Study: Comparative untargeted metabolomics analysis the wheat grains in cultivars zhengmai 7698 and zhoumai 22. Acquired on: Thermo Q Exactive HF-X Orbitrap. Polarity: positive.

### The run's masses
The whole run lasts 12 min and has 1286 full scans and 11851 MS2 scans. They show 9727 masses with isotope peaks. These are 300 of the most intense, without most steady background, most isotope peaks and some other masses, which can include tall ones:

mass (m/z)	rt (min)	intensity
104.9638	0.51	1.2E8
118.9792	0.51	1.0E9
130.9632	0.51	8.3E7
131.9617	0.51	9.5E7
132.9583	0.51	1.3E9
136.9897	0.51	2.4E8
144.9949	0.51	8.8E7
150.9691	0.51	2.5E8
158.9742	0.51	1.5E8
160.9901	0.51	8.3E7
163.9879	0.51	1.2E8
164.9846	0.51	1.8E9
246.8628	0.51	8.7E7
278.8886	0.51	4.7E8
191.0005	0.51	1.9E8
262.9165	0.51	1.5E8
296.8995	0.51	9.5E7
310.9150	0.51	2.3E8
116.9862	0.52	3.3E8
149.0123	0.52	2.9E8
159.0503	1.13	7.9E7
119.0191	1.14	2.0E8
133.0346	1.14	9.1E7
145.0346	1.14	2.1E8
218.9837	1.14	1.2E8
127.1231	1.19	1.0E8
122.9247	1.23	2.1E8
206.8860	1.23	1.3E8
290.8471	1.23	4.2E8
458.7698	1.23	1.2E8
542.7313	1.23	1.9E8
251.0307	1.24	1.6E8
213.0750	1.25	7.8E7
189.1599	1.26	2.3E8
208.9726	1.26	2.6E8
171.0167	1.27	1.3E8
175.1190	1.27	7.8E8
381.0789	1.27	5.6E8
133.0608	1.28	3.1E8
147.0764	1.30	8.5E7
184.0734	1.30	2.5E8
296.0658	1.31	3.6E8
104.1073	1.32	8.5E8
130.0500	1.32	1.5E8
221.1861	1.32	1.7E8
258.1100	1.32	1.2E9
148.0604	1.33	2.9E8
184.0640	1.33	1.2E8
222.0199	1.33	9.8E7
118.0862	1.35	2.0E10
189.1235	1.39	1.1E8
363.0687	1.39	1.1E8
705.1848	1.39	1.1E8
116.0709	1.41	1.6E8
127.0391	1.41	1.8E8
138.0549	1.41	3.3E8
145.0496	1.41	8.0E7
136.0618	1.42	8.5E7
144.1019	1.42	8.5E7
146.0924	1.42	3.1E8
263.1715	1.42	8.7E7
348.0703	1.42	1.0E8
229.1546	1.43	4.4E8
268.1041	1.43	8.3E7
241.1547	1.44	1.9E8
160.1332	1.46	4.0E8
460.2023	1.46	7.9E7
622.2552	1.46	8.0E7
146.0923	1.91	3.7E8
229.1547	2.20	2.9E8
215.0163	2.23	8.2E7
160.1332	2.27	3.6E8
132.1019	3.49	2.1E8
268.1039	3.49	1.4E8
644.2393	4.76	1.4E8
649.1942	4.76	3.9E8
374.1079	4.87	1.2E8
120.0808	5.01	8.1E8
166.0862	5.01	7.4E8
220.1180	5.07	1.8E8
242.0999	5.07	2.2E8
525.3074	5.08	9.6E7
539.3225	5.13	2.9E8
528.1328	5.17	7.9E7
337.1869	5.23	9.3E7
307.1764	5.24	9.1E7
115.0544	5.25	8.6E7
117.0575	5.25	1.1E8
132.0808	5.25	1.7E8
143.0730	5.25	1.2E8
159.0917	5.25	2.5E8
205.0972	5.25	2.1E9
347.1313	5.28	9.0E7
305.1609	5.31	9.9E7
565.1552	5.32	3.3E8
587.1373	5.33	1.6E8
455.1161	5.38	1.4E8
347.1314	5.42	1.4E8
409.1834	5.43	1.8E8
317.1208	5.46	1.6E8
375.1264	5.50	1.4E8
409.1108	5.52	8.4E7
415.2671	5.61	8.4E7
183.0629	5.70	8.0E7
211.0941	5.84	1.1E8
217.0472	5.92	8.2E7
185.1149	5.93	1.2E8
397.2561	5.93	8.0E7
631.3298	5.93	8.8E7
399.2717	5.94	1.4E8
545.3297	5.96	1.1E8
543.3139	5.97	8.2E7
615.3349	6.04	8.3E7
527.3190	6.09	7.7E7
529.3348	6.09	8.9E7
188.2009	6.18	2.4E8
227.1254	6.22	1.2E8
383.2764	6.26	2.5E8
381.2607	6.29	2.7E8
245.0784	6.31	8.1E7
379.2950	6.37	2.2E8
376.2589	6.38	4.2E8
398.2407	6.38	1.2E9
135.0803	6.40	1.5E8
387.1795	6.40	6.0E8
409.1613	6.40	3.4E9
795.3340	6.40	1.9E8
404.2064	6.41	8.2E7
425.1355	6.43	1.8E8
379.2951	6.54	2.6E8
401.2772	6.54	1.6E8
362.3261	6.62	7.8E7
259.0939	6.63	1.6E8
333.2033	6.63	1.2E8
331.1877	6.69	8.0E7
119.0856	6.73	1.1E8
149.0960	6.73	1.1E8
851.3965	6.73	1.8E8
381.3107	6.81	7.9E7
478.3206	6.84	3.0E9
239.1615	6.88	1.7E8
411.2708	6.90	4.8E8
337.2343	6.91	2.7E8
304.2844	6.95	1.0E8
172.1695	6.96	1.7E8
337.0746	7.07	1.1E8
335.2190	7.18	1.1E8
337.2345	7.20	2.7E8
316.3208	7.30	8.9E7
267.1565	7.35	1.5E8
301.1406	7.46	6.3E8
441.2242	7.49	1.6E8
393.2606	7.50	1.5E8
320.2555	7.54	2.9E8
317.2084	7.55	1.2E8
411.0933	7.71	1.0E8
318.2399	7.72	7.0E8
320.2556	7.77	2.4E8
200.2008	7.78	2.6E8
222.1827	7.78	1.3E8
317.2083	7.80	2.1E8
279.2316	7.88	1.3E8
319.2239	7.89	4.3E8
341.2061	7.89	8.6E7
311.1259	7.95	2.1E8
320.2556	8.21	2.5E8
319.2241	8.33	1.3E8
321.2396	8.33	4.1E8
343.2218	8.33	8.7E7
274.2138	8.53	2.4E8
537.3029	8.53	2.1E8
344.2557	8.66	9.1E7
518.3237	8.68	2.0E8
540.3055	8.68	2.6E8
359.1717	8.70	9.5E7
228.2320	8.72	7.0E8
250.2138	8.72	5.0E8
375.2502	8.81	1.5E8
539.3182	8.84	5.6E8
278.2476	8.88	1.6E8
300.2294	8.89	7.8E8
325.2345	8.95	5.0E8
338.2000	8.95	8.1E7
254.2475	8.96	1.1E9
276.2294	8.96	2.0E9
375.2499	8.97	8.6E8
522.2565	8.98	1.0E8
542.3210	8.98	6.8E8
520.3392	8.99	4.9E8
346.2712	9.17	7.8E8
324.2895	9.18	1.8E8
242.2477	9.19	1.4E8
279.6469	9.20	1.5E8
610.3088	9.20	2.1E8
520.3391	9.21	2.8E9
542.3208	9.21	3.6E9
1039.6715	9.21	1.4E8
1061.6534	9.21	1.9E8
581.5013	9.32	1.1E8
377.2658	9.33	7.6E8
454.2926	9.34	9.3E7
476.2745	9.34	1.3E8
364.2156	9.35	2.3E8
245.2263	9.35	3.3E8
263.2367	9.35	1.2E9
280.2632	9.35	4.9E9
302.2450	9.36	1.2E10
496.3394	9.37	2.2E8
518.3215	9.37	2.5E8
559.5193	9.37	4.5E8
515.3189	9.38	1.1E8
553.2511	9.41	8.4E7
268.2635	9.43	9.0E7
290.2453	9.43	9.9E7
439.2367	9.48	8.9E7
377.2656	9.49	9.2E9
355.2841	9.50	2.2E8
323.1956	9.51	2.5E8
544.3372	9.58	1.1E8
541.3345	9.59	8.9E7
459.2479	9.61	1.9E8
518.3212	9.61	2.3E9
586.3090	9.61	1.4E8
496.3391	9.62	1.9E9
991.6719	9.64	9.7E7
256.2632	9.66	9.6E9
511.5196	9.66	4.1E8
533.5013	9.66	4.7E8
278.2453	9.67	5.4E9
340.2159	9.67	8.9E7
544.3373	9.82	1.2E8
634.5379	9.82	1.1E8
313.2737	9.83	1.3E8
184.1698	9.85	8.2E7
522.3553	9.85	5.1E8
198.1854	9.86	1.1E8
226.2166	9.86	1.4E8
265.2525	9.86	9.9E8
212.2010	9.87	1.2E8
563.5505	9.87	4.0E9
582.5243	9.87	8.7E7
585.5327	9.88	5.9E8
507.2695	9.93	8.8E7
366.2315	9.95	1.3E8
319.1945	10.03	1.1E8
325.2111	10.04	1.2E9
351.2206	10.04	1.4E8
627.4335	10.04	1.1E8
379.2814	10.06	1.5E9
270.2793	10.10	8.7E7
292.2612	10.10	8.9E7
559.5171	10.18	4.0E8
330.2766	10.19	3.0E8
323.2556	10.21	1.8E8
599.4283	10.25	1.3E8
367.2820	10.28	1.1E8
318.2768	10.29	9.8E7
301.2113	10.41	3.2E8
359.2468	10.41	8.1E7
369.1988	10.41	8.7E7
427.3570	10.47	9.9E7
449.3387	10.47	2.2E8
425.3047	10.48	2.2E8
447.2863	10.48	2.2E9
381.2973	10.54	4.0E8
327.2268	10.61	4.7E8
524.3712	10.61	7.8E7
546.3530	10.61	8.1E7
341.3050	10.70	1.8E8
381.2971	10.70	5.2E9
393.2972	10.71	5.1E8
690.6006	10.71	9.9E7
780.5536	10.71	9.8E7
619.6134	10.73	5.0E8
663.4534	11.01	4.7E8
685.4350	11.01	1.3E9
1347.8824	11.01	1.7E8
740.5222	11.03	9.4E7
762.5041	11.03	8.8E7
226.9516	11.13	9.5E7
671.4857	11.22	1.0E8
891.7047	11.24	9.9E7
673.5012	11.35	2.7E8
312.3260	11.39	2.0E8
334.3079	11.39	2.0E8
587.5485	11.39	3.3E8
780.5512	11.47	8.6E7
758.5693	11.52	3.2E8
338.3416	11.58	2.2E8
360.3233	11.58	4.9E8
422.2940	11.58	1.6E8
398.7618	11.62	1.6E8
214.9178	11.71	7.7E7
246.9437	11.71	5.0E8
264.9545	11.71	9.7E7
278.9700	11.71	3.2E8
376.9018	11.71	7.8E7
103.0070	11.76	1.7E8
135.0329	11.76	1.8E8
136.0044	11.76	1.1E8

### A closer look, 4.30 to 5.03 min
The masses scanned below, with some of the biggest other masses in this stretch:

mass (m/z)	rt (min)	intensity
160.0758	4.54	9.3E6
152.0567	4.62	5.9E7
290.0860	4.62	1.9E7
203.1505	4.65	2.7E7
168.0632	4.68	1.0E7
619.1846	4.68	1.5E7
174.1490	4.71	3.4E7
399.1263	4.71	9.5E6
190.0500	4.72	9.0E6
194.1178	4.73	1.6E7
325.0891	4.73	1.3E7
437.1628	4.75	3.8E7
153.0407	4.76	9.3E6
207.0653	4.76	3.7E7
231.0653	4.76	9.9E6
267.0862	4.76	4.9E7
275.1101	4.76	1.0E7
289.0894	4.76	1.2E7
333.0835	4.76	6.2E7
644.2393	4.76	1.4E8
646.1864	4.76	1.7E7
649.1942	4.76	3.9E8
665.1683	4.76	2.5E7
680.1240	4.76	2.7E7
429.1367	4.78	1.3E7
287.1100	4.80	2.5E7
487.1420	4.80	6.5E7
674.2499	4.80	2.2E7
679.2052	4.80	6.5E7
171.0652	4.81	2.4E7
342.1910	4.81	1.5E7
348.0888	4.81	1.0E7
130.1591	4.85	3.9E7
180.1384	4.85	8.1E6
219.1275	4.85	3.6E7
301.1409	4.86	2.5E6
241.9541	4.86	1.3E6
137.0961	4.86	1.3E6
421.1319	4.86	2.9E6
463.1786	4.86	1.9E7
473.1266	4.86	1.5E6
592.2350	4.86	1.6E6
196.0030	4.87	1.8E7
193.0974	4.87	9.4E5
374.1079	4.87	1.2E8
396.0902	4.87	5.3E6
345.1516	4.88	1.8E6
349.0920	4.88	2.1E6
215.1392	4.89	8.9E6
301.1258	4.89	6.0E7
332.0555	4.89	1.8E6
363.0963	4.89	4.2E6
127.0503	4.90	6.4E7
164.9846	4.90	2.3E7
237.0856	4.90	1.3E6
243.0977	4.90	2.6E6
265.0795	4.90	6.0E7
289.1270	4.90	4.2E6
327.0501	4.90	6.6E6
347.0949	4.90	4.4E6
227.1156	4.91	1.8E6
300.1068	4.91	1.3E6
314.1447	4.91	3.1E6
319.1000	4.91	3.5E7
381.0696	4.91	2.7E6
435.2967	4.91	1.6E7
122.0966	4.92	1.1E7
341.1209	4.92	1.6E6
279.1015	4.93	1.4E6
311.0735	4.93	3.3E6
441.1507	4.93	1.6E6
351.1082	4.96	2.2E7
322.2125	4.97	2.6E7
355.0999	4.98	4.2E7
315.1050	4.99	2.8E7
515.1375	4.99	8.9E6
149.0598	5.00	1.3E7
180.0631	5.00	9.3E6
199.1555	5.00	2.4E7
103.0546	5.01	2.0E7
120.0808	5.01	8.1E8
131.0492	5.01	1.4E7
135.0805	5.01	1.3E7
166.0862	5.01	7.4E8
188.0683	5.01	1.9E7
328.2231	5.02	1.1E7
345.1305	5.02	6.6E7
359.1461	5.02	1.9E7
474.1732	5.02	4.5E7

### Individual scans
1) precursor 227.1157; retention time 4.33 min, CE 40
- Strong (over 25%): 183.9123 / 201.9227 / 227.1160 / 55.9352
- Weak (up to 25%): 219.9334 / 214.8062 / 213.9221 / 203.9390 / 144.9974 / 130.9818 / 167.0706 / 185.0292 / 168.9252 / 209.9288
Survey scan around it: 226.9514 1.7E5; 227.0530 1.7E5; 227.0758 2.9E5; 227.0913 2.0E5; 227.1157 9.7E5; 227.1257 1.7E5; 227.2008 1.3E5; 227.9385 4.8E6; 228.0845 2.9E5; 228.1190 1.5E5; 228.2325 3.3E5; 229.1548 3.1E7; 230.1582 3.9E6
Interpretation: Ion formula C12H16N2NaO+; adduct and structure open. Another ion of the same compound would help confirm this. Some main peaks are unassigned, so the spectrum may be mixed. The spectrum may be mixed.

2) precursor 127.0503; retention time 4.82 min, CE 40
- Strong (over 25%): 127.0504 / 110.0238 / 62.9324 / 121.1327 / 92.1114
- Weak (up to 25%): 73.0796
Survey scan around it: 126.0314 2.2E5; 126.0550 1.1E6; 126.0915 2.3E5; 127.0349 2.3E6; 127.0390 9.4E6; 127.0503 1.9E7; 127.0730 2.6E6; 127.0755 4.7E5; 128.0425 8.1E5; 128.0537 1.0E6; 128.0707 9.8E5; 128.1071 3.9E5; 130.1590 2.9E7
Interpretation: C5H7N2O2+; most likely C5H6N2O2 as [M+H]+. No structure assigned.

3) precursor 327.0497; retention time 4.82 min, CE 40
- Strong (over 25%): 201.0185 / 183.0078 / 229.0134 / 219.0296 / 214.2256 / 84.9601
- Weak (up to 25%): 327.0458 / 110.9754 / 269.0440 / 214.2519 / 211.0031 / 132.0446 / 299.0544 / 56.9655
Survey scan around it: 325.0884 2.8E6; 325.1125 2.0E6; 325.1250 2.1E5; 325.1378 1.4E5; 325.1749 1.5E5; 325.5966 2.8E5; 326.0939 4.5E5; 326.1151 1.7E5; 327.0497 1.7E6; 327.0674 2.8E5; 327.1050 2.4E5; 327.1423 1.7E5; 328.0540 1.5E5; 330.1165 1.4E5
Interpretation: Reads as metal adduct ion.

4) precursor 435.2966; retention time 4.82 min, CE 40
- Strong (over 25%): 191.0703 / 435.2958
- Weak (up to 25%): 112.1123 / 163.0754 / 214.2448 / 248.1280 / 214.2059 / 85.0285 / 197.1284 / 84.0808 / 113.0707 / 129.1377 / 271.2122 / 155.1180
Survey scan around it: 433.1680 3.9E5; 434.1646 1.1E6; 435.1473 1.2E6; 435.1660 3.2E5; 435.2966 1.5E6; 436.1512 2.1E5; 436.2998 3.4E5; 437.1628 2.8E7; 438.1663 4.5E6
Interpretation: Candidate ion formulas, none certain: C23H39N4O4+, score 0.51. If right, neutral C23H38N4O4, [M+H]+. Assuming C23H39N4O4+: assigned product ions: 248.1280 C14H18NO3+, 197.1284 C10H17N2O2+, 191.0703 C11H11O3+, 163.0754 C10H11O2+, 155.1180 C8H15N2O+, 113.0707 C5H9N2O+, 112.1123 C7H14N+, 85.0285 C4H5O2+, 84.0808 C5H10N+. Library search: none.

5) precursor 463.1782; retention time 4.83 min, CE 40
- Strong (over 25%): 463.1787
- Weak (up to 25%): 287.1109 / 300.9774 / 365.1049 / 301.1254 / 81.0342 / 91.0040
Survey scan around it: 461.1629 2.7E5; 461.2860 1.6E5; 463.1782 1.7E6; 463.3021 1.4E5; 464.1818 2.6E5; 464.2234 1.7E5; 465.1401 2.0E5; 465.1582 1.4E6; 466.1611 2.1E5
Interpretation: Best ion formula, uncertain: C18H32NaO12+.
Peak assignments: 81.0342 C5H5O+; 287.1109 C11H20NaO7+; 301.1254 C12H22NaO7+; 463.1787 C18H32NaO12+ precursor

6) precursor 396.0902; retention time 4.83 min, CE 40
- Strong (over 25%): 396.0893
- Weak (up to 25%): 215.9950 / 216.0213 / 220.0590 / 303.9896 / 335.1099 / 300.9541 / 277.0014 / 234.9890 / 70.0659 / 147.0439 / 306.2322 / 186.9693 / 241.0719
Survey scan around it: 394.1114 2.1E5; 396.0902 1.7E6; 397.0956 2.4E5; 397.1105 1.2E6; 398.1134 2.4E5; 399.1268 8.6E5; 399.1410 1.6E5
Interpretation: Ion formula C15H19NNaO10+; adduct and structure open. Another ion of the same compound would help confirm this.

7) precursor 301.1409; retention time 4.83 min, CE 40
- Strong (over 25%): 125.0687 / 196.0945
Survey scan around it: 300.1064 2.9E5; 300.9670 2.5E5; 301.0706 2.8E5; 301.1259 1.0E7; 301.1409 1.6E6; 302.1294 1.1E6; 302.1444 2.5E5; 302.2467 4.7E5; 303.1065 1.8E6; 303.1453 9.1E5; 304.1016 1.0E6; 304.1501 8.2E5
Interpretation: Ion formula C16H22NaO4+; adduct and structure open. Another ion of the same compound would help confirm this. The spectrum may be mixed.

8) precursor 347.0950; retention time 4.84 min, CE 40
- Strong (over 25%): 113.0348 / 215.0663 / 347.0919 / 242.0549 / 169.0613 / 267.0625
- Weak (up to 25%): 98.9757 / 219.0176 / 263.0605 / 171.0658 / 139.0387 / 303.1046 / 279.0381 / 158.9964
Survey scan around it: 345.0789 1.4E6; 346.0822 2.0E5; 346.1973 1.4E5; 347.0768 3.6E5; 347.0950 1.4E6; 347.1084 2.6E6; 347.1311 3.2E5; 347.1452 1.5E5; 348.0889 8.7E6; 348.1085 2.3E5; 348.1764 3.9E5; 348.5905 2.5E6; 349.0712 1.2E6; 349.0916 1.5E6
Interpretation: Small ions: 171.0658 C8H11O4+, 169.0613 C7H9N2O3+, 113.0348 C4H5N2O2+. No confident formula. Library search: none. The spectrum may be mixed.

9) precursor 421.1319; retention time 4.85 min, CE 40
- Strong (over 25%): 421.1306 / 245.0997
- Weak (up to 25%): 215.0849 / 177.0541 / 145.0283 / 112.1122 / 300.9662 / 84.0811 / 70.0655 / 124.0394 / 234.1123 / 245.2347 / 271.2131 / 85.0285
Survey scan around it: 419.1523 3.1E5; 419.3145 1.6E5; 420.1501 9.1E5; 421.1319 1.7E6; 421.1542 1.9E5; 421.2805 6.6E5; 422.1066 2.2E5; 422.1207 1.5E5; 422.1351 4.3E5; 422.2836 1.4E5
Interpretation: Neutral losses: C6H8O6 to 245.0997. Small ions: 124.0394 C6H6NO2+, 112.1122 C7H14N+, 85.0285 C4H5O2+, 84.0811 C5H10N+, 70.0655 C4H8N+. No confident formula. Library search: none.

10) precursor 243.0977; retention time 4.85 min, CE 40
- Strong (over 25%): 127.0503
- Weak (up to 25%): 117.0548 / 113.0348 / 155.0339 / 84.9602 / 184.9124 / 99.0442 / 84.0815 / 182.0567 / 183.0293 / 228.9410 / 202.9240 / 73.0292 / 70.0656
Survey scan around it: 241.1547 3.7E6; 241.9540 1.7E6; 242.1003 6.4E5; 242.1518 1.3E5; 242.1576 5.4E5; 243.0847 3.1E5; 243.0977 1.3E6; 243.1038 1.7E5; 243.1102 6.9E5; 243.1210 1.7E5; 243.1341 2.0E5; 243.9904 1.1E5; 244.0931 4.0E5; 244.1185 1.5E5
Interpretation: C10H15N2O5+; most likely C10H14N2O5 as [M+H]+. No structure assigned.
Ranked candidates for C10H14N2O5 [M+H]+: 0.14 Thymidine, Cc1cn(C2CC(O)C(CO)O2)c(=O)[nH]c1=O; 0.86 something else
Peak assignments: 70.0656 C4H8N+; 73.0292 C3H5O2+; 84.0815 C5H10N+; 99.0442 C5H7O2+; 113.0348 C4H5N2O2+; 117.0548 C5H9O3+; 127.0503 C5H7N2O2+; 155.0339 C7H7O4+ (C3H8N2O lost); 183.0293 C8H7O5+ (C2H8N2 lost)

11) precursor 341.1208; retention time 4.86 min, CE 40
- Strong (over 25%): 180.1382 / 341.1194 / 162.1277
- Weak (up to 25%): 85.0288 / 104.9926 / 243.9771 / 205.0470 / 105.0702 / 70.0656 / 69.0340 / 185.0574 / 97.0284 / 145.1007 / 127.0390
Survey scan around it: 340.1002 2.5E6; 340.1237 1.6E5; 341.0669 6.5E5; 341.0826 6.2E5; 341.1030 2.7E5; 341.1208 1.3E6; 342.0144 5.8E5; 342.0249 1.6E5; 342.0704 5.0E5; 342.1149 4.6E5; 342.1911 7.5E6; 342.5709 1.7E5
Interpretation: Small ions: 162.1277 C11H16N+, 127.0390 C6H7O3+, 105.0702 C8H9+, 97.0284 C5H5O2+, 85.0288 C4H5O2+, 70.0656 C4H8N+, 69.0340 C4H5O+. No confident formula. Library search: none. The spectrum may be mixed.

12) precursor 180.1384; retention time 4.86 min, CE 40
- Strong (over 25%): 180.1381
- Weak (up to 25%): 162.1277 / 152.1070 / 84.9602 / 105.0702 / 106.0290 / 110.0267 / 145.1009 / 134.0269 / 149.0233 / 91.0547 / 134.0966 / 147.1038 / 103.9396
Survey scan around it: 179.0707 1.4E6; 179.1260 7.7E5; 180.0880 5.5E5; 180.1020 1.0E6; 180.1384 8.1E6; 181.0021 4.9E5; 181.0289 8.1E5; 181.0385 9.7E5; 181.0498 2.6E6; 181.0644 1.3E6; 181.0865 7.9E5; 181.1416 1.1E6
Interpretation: Ion formula C11H18NO+; adduct and structure open.
Peak assignments: 91.0547 C7H7+ (C4H11NO lost); 105.0702 C8H9+ (C3H9NO lost); 134.0966 C9H12N+ (C2H6O lost); 145.1009 C11H13+ (H2O + NH3 lost); 147.1038 C10H13N+•; 152.1070 C9H14NO+ (C2H4 lost); 162.1277 C11H16N+ (H2O lost); 180.1381 C11H18NO+ precursor

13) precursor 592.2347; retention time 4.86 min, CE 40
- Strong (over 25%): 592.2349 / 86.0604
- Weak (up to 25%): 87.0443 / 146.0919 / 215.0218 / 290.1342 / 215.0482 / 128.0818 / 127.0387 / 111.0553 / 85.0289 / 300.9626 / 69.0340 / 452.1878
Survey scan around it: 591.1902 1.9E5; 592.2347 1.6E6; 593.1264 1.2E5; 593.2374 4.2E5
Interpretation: C24H38N3O14+; most likely C24H37N3O14 as [M+H]+. No structure assigned.
Peak assignments: 69.0340 C4H5O+; 85.0289 C4H5O2+; 86.0604 C4H8NO+; 87.0443 C4H7O2+; 111.0553 C5H7N2O+; 127.0387 C6H7O3+; 128.0818 C5H10N3O+; 146.0919 C5H12N3O2+; 452.1878 C17H30N3O11+; 592.2349 C24H38N3O14+ precursor

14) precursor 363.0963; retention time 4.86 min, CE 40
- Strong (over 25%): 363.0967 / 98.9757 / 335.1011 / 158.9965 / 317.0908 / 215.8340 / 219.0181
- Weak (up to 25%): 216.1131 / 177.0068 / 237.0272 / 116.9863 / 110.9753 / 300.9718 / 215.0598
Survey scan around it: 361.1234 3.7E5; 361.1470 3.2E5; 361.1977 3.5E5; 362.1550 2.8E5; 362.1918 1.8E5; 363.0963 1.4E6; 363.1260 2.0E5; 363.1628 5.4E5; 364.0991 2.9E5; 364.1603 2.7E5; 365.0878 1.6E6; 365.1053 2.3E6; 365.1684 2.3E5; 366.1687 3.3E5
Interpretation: Neutral losses: CH2O2 to 317.0908. No confident formula. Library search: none.

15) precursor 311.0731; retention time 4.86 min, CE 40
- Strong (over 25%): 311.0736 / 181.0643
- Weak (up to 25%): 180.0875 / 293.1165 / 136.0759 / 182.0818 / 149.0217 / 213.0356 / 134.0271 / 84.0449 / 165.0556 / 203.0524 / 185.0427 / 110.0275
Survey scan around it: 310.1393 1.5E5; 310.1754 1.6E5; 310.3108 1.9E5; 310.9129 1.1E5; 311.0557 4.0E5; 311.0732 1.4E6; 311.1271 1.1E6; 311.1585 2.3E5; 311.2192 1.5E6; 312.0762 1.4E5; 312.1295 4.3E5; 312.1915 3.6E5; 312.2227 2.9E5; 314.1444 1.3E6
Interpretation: Small ions: 84.0449 C4H6NO+. No confident formula. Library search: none. The spectrum may be mixed.

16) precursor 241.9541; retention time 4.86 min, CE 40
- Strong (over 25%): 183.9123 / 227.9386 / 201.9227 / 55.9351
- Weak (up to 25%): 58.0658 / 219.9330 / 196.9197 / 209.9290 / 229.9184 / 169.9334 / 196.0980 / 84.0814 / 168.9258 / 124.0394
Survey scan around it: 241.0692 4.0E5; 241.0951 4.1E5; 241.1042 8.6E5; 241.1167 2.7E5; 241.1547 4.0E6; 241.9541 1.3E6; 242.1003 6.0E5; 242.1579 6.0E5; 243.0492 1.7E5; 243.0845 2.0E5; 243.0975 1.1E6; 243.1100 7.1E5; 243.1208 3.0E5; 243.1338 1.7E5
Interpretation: Reads as inorganic or metal-containing ion. The spectrum may be mixed.

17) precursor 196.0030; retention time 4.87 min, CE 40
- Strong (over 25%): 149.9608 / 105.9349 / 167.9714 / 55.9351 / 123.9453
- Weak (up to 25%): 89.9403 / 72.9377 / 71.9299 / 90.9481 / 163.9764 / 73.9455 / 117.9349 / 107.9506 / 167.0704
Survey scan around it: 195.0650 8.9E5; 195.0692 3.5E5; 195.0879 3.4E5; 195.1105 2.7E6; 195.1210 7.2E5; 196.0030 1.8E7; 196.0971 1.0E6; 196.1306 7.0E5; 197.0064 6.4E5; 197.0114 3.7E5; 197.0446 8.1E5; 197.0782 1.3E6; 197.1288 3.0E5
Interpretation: Reads as inorganic or metal-containing ion.

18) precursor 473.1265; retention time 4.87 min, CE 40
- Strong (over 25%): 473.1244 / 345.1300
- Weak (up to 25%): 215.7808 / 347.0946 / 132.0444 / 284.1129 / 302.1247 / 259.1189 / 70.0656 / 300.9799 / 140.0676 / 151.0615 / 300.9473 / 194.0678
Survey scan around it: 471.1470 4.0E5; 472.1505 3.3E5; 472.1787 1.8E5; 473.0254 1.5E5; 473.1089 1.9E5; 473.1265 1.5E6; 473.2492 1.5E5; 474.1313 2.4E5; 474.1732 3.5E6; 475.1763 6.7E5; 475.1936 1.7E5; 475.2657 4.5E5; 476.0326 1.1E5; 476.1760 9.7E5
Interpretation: Small ions: 151.0615 C6H7N4O+, 70.0656 C4H8N+. No confident formula. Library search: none.

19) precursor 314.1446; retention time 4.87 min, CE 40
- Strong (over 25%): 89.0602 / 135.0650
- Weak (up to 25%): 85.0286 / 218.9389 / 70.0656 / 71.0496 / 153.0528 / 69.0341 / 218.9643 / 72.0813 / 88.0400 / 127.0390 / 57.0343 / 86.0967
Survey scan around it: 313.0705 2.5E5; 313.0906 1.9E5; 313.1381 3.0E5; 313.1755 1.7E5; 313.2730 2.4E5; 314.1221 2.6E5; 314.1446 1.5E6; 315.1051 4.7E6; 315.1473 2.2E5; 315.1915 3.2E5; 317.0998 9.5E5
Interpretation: C11H24NO9+; most likely C11H20O9 as [M+NH4]+. No structure assigned.
Peak assignments: 57.0343 C3H5O+; 69.0341 C4H5O+; 71.0496 C4H7O+; 85.0286 C4H5O2+; 89.0602 C4H9O2+; 127.0390 C6H7O3+; 135.0650 C5H11O4+

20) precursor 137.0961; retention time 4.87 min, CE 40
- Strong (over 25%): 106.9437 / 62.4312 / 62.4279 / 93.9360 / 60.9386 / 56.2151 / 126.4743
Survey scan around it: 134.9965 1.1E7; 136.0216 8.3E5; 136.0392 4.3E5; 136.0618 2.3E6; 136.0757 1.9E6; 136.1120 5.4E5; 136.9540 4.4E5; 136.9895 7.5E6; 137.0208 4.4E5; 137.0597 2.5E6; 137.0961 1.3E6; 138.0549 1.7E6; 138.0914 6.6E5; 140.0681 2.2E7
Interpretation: C9H13O+; most likely C9H12O as [M+H]+. No structure assigned. Some main peaks are unassigned, so the spectrum may be mixed. The spectrum may be mixed.

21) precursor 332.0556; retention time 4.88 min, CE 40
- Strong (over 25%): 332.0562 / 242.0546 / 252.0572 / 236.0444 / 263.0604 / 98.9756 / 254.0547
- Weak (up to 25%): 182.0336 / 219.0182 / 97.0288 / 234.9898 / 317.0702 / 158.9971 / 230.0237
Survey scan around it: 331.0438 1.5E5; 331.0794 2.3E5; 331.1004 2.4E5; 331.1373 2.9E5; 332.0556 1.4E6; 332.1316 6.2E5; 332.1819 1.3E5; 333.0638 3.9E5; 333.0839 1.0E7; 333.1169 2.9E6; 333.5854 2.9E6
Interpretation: Small ions: 97.0288 C5H5O2+. No confident formula. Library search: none.

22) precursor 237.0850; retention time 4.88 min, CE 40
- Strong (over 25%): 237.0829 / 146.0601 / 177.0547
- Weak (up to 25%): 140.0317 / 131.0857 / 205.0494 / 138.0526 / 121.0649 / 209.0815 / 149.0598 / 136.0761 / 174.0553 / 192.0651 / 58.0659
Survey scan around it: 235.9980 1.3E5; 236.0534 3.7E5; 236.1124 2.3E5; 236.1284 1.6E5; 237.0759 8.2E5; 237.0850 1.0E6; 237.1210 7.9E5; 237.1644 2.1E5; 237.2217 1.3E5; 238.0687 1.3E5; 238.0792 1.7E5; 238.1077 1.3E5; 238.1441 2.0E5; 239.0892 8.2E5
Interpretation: Small ions: 136.0761 C8H10NO+, 58.0659 C3H8N+. No confident formula. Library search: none. The spectrum may be mixed.

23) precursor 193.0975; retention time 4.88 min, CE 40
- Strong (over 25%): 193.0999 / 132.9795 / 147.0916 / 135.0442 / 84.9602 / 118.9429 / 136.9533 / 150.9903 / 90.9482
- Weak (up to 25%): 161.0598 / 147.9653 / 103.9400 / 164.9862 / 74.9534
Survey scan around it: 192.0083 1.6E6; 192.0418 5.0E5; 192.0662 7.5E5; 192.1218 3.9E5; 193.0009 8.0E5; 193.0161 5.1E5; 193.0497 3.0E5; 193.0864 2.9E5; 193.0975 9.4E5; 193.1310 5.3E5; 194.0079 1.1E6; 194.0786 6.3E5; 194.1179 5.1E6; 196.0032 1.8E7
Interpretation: Neutral losses: CH2O2 to 147.0916. Small ions: 147.0916 C9H11N2+. No confident formula. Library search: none. The spectrum may be mixed.

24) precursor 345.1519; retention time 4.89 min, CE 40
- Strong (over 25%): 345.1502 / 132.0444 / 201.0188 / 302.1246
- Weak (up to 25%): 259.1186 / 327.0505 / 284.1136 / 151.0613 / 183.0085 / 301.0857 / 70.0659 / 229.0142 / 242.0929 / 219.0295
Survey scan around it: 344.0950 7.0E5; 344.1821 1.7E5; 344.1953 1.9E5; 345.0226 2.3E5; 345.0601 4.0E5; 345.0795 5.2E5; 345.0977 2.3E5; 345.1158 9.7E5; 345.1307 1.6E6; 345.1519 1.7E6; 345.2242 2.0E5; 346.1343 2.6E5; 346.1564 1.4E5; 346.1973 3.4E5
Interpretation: Small ions: 70.0659 C4H8N+. No confident formula. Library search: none. The spectrum may be mixed.

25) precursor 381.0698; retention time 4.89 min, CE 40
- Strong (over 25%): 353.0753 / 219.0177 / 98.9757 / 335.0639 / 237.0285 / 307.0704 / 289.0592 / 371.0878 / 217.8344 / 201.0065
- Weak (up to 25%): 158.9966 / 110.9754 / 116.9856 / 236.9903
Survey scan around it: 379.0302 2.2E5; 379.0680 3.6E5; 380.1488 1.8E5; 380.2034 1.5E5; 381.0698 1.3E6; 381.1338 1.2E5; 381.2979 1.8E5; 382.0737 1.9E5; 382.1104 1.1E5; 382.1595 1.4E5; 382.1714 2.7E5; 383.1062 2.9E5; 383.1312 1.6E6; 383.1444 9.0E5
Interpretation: Neutral losses: CO to 353.0753, C2H2O3 to 307.0704, C6H10O5 to 219.0177, C6H12O6 to 201.0065. No confident formula. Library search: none.

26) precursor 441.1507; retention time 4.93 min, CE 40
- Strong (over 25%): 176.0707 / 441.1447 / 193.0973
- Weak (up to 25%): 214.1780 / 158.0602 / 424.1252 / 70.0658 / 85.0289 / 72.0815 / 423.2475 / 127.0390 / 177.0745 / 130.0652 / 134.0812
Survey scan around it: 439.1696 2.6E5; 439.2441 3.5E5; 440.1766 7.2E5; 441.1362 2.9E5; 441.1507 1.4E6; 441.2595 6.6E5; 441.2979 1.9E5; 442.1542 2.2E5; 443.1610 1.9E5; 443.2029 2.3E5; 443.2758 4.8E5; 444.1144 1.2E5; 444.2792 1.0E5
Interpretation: Candidate ion formulas, none certain: C19H25N2O10+, score 0.87. If right, neutral C19H24N2O10, [M+H]+. Assuming C19H25N2O10+: peaks explained: 424.1252 C19H22NO10+, 193.0973 C10H13N2O2+, 176.0707 C10H10NO2+, 158.0602 C10H8NO+, 134.0812 C5H12NO3+, 130.0652 C9H8N+, 127.0390 C6H7O3+, 85.0289 C4H5O2+, 72.0815 C4H10N+, 70.0658 C4H8N+. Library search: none.

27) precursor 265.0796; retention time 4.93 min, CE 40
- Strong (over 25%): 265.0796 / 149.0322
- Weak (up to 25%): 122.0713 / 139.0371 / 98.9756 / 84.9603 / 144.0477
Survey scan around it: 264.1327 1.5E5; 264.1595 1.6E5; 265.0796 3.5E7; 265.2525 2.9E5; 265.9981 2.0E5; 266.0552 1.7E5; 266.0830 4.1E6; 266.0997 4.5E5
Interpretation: Comes out with scan 10, and the two masses fit one molecule, C10H14N2O5, as [M+H]+ there and [M+Na]+ here. [M+Na]+ of C10H14N2O5, probably Thymidine, Cc1cn(C2CC(O)C(CO)O2)c(=O)[nH]c1=O. Class: Pyrimidine nucleosides.
Ranked candidates for C10H14N2O5 [M+Na]+: 0.76 Thymidine, Cc1cn(C2CC(O)C(CO)O2)c(=O)[nH]c1=O; 0.24 something else
Peak assignments: 139.0371 C5H8NaO3+; 149.0322 C5H6N2NaO2+; 265.0796 C10H14N2NaO5+ precursor

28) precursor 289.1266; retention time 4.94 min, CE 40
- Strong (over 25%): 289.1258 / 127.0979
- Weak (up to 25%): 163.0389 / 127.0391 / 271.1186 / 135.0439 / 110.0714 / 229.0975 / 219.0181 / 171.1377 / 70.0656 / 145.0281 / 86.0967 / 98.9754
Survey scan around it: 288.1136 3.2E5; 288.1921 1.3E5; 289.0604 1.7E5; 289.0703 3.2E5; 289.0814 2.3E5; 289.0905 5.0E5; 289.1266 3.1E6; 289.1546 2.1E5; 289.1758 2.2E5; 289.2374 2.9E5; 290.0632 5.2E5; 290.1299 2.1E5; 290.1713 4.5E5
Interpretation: Small ions: 127.0979 C5H11N4+, 127.0391 C6H7O3+, 110.0714 C5H8N3+, 86.0967 C5H12N+, 70.0656 C4H8N+. No confident formula. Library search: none.

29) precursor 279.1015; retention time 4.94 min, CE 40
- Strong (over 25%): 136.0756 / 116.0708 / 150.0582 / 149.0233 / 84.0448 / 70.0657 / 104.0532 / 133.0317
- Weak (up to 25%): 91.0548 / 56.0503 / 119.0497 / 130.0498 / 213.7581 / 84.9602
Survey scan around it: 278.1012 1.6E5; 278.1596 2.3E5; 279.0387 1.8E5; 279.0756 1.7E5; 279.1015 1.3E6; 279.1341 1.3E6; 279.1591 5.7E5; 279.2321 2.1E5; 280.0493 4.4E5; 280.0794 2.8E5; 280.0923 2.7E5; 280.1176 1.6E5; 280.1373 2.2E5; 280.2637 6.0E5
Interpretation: Tentatively gamma-Glutamylmethionine, CSCCC(NC(=O)CCC(N)C(=O)O)C(=O)O (C10H18N2O5S, [M+H]+). Class: Carboxylic acids and derivatives. The spectrum may be mixed.
Ranked candidates for C10H18N2O5S [M+H]+: 0.58 gamma-Glutamylmethionine, CSCCC(NC(=O)CCC(N)C(=O)O)C(=O)O; 0.42 something else
Peak assignments: 56.0503 C3H6N+; 70.0657 C4H8N+; 84.0448 C4H6NO+; 91.0548 C7H7+; 104.0532 C4H10NS+; 116.0708 C5H10NO2+; 119.0497 C8H7O+; 130.0498 C5H8NO3+; 133.0317 C5H9O2S+; 136.0756 C8H10NO+; 149.0233 C8H5O3+; 150.0582 C5H12NO2S+

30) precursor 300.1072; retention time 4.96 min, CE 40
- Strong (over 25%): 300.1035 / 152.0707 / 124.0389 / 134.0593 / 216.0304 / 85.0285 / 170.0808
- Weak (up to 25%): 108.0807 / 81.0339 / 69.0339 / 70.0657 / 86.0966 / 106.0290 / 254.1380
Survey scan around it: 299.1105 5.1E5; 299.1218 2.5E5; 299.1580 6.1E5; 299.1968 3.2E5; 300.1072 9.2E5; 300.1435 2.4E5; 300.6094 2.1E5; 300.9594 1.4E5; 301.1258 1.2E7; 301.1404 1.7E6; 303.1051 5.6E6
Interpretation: Small ions: 108.0807 C7H10N+, 86.0966 C5H12N+, 85.0285 C4H5O2+, 81.0339 C5H5O+, 70.0657 C4H8N+, 69.0339 C4H5O+. No confident formula. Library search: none.

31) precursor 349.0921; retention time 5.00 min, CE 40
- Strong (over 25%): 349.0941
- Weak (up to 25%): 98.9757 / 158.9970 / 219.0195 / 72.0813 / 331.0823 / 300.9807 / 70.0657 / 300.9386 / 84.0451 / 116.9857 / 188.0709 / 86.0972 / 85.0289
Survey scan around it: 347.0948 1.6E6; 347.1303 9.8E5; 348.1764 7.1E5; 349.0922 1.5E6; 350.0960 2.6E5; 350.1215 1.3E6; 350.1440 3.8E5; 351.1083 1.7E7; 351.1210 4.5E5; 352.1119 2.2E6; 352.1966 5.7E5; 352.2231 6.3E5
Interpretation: Neutral losses: H2O to 331.0823. Candidate ion formulas, none certain: C9H23N2O8P2+, score 0.82. If right, neutral C9H22N2O8P2, [M+H]+. Assuming C9H23N2O8P2+: assigned ions: 331.0823 C9H21N2O7P2+, 219.0195 C4H13O6P2+, 158.9970 C2H9O4P2+, 86.0972 C5H12N+, 85.0289 C4H5O2+, 84.0451 C4H6NO+, 72.0813 C4H10N+, 70.0657 C4H8N+. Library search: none.

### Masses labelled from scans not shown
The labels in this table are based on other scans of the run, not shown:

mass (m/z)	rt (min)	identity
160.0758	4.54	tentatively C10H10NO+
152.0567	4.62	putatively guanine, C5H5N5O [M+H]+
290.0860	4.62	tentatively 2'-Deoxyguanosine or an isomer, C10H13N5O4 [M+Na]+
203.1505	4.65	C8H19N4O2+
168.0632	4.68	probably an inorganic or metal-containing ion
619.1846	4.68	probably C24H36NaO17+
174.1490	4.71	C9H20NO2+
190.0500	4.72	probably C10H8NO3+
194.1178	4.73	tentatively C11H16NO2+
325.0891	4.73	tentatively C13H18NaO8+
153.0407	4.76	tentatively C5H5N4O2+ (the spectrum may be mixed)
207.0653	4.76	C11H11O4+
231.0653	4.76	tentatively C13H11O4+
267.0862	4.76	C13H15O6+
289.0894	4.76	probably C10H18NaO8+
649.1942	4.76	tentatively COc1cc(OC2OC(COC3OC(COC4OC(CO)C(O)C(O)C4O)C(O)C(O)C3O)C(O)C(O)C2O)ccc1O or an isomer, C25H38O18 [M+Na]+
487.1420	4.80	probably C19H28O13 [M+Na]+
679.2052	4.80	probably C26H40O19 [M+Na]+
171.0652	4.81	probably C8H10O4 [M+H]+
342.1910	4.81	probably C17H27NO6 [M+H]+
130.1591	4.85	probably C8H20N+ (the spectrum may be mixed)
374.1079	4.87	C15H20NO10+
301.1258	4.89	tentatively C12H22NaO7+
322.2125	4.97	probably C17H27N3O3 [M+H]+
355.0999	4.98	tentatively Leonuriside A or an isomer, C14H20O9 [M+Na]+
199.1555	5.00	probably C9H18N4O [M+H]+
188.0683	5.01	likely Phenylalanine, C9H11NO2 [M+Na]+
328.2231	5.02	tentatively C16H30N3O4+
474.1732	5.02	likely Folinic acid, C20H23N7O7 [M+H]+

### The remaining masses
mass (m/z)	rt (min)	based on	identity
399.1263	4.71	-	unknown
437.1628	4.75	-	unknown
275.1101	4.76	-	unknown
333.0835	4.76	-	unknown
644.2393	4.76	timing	probably [M+NH4]+ of the molecule that gives 649.1942 (C25H38O18)
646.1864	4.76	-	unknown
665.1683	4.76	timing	probably [M+K]+ of the molecule that gives 649.1942 (C25H38O18)
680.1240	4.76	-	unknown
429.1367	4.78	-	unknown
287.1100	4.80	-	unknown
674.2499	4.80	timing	probably [M+NH4]+ of the molecule that gives 679.2052 (C26H40O19)
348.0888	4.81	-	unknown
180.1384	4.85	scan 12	C11H18NO+
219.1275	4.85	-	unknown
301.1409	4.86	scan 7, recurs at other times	probably C16H22NaO4+ (the spectrum may be mixed) (perhaps background, or a peak's tail)
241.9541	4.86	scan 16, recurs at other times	probably an inorganic or metal-containing ion (perhaps background, or a peak's tail)
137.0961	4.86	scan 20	probably C9H12O [M+H]+ (the spectrum may be mixed)
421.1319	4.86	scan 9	unknown
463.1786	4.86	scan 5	tentatively C18H32NaO12+
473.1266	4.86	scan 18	unknown
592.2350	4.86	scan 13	probably C24H37N3O14 [M+H]+
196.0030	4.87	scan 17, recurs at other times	probably an inorganic or metal-containing ion (perhaps background, or a peak's tail)
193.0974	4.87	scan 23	unknown
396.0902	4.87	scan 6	probably C15H19NNaO10+
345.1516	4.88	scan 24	unknown
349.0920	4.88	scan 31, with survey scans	probably an isotope peak of 347.0949
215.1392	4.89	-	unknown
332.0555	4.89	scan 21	unknown
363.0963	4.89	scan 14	unknown
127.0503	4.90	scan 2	probably C5H6N2O2 [M+H]+
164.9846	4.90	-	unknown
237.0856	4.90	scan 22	unknown
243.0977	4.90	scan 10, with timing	probably [M+H]+ of the molecule that gives 265.0795 (likely Thymidine)
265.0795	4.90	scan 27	likely Thymidine, C10H14N2O5 [M+Na]+
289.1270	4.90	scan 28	unknown
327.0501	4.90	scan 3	probably a metal adduct ion
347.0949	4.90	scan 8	unknown
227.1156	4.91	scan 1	probably C12H16N2NaO+ (the spectrum may be mixed)
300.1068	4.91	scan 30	unknown
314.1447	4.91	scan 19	probably C11H20O9 [M+NH4]+
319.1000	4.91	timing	probably [M+Na]+ of the molecule that gives 314.1447 (C11H20O9)
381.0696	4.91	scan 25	unknown
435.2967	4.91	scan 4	unknown
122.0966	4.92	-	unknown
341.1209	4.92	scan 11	unknown
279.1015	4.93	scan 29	tentatively gamma-Glutamylmethionine, C10H18N2O5S [M+H]+ (the spectrum may be mixed)
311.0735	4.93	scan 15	unknown
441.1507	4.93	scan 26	unknown
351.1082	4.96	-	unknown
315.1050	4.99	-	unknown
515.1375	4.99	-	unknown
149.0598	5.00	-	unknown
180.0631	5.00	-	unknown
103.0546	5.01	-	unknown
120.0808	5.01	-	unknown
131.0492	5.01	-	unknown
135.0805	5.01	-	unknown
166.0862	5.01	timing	probably [M+H]+ of the molecule that gives 188.0683 (likely Phenylalanine)
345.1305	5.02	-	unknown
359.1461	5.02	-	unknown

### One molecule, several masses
- At 4.76 min, 3 masses probably come from one molecule, tentatively COc1cc(OC2OC(COC3OC(COC4OC(CO)C(O)C(O)C4O)C(O)C(O)C3O)C(O)C(O)C2O)ccc1O or an isomer (C25H38O18): 649.1942 [M+Na]+, 644.2393 [M+NH4]+ and 665.1683 [M+K]+.
- At 4.80 min, 2 masses probably come from one molecule, C26H40O19: 679.2052 [M+Na]+ and 674.2499 [M+NH4]+.
- At 4.90 min, 2 masses probably come from one molecule, likely Thymidine (C10H14N2O5): 265.0795 [M+Na]+ and 243.0977 [M+H]+.
- At 4.91 min, 2 masses probably come from one molecule, C11H20O9: 314.1447 [M+NH4]+ and 319.1000 [M+Na]+.
- At 5.01 min, 2 masses probably come from one molecule, likely Phenylalanine (C9H11NO2): 188.0683 [M+Na]+ and 166.0862 [M+H]+.